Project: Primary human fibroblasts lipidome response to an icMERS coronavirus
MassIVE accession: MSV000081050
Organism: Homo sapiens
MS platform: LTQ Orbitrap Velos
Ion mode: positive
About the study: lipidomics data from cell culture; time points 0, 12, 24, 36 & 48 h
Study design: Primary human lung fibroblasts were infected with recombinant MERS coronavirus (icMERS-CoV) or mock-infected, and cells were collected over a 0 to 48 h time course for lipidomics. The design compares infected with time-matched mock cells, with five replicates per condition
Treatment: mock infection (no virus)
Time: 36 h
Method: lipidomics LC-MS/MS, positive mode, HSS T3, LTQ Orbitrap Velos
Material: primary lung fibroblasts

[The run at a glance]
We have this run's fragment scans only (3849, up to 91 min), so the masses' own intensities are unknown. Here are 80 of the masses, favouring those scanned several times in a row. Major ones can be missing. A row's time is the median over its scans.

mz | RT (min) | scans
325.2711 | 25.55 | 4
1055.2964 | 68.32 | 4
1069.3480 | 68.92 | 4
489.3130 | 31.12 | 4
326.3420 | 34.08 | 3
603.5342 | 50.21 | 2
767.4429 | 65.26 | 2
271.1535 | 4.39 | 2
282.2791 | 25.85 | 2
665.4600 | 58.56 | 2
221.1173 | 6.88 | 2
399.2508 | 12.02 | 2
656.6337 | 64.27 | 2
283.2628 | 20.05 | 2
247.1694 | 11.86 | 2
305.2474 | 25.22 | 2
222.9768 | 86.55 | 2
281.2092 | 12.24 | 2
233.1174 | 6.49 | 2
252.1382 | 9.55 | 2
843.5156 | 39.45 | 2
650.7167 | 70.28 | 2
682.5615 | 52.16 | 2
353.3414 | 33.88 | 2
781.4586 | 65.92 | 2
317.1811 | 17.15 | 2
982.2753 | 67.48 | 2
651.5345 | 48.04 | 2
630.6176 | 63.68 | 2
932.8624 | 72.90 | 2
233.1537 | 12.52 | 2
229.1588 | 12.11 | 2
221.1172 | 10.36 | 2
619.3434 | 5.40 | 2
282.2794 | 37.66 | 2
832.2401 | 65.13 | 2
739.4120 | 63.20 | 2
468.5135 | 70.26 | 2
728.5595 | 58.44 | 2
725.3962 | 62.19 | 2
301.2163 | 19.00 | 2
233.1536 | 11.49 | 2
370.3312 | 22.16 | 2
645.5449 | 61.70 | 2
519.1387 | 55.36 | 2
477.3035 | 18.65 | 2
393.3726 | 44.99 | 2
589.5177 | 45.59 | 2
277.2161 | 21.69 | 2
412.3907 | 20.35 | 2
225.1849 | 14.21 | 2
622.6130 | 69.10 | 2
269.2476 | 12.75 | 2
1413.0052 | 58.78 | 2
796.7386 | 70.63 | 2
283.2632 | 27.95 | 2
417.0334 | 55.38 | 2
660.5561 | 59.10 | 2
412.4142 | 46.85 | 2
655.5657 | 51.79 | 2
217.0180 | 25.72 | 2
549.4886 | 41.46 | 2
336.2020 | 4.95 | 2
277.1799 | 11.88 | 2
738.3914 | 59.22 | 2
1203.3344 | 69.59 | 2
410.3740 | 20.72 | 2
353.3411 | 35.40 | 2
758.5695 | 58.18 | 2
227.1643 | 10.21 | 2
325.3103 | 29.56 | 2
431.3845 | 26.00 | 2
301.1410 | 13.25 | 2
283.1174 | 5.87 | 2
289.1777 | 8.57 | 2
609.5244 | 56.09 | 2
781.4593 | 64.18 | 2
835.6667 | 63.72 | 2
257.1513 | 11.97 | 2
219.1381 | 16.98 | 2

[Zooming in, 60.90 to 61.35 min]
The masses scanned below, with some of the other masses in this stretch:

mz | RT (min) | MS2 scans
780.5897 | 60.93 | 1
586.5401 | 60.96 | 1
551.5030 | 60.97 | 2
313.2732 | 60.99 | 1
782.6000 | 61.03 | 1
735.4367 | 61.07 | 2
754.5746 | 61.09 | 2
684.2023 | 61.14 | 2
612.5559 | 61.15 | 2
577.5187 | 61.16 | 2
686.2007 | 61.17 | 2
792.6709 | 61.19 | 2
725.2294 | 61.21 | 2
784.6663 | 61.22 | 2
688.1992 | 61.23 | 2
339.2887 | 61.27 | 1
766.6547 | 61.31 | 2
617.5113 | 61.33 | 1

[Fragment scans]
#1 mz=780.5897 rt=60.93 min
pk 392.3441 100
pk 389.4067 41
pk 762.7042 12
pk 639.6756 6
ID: Ion formula probably C45H83NO7P+. (p = 0.71)

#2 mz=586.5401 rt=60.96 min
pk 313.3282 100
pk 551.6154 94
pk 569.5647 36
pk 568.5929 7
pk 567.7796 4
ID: Ion formula probably C35H72NO5+. This scan alone may not settle the call. Some main peaks are unassigned, so the spectrum may be mixed.

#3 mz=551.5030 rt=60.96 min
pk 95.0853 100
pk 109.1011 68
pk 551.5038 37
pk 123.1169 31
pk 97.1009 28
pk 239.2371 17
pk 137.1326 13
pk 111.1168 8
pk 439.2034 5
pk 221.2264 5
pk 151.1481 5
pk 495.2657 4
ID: Composition C35H67O4+; not identified further. (p = 1.00). Likely class: Glycerolipids.
Peaks: 551.5038 C35H67O4+ (precursor); 239.2371 C16H31O+; 221.2264 C16H29+; 151.1481 C11H19+; 137.1326 C10H17+; 123.1169 C9H15+; 111.1168 C8H15+; 109.1011 C8H13+; 97.1009 C7H13+; 95.0853 C7H11+

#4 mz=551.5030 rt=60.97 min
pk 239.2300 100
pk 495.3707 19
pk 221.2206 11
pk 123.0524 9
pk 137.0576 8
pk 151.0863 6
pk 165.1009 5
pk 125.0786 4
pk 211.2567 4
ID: Ion formula probably C35H67O4+. This scan alone may not settle the call.

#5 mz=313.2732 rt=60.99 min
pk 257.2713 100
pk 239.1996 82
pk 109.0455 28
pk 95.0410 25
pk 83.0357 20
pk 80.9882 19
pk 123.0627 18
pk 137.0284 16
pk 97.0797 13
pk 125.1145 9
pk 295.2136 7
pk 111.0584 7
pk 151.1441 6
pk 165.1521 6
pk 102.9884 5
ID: Composition C19H37O3+; not identified further. This scan alone may not settle the call. Some main peaks are unassigned, so the spectrum may be mixed.

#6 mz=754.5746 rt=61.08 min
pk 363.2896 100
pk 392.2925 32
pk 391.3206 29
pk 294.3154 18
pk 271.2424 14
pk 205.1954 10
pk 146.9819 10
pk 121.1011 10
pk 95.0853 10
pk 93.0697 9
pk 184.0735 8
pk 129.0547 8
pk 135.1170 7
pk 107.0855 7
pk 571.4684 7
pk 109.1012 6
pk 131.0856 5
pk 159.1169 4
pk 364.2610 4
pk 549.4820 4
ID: Composition C43H81NO7P+; not identified further. (p = 1.00). Likely class: Glycerophospholipids.
Peaks: 392.2925 C20H43NO4P+; 391.3206 C25H43O3+; 364.2610 C18H39NO4P+; 363.2896 C23H39O3+; 294.3154 C20H40N+; 271.2424 C20H31+; 205.1954 C15H25+; 184.0735 C5H15NO4P+; 159.1169 C12H15+; 135.1170 C10H15+; 131.0856 C10H11+; 129.0547 C6H9O3+; 121.1011 C9H13+; 109.1012 C8H13+; 107.0855 C8H11+; 95.0853 C7H11+; 93.0697 C7H9+

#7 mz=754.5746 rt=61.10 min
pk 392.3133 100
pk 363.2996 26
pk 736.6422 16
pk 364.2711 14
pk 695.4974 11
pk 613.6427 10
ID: Ion formula probably C43H81NO7P+.

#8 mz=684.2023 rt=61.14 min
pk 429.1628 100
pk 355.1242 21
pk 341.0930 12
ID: Likely siloxane background ion. This scan alone may not settle the call. (p = 0.93)

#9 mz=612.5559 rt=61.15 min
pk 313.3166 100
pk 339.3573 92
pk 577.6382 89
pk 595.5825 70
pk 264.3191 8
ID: Ion formula probably C37H74NO5+. Some main peaks are unassigned, so the spectrum may be mixed.

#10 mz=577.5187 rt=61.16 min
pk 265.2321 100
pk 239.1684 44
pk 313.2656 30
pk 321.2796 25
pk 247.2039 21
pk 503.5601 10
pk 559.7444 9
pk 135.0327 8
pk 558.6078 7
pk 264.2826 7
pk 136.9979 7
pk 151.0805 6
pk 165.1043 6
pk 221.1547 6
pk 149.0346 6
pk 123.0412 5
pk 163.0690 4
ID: Ion formula probably C37H69O4+.

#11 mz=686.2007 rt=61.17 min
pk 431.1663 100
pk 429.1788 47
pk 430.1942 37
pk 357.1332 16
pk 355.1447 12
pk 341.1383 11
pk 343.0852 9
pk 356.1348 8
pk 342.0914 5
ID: Likely siloxane background ion. This scan alone may not settle the call. (p = 0.93)

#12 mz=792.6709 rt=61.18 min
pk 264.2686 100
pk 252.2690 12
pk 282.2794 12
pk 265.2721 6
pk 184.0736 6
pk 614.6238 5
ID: Probably HexCer 42:2;O2, C48H91NO8, as [M+H-H2O]+. (p = 0.82).
Peaks: 614.6238 C42H80NO+ (loss of C6H10O6); 282.2794 C18H36NO+; 264.2686 C18H34N+; 252.2690 C17H34N+

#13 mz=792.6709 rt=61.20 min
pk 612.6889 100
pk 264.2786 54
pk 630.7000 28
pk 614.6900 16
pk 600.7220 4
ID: Composition C48H90NO7+; not identified further. This scan alone may not settle the call. Some main peaks are unassigned, so the spectrum may be mixed.

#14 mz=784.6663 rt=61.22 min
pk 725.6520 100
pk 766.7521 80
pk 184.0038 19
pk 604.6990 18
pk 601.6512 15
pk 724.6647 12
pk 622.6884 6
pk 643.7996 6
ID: A weak lead: HexCer 40:0;O3, C46H91NO9, [M+H-H2O]+.

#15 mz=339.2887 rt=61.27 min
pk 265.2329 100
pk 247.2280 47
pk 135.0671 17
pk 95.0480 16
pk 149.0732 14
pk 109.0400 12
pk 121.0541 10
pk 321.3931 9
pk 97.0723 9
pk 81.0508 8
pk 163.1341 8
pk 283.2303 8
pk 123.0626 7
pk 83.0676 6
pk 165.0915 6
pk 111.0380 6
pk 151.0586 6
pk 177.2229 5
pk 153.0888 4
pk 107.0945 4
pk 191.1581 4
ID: Composition C21H39O3+; not identified further. This scan alone may not settle the call. Some main peaks are unassigned, so the spectrum may be mixed.

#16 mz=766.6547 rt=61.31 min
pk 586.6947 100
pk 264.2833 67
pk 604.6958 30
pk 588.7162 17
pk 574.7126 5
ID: Composition C46H88NO7+; not identified further. This scan alone may not settle the call. Some main peaks are unassigned, so the spectrum may be mixed.

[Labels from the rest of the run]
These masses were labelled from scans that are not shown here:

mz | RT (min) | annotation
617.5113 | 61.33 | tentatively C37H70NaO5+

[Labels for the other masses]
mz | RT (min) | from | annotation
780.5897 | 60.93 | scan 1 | tentatively C45H83NO7P+
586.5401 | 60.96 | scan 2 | tentatively C35H72NO5+ (the spectrum may be mixed)
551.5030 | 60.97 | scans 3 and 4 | C35H67O4+
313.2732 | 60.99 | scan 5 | probably C19H37O3+ (the spectrum may be mixed)
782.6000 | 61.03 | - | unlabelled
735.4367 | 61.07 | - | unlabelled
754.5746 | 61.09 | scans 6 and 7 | C43H81NO7P+
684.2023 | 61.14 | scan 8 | probably a siloxane background ion
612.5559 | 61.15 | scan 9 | tentatively C37H74NO5+ (the spectrum may be mixed)
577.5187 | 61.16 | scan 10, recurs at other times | tentatively C37H69O4+ (perhaps background, or a peak's tail)
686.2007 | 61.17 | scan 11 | probably a siloxane background ion
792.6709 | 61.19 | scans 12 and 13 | likely HexCer 42:2;O2, C48H91NO8 [M+H-H2O]+
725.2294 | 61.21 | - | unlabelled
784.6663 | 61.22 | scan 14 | tentatively HexCer 40:0;O3, C46H91NO9 [M+H-H2O]+
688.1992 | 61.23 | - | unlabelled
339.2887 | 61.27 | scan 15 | probably C21H39O3+ (the spectrum may be mixed)
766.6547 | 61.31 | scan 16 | probably C46H88NO7+ (the spectrum may be mixed)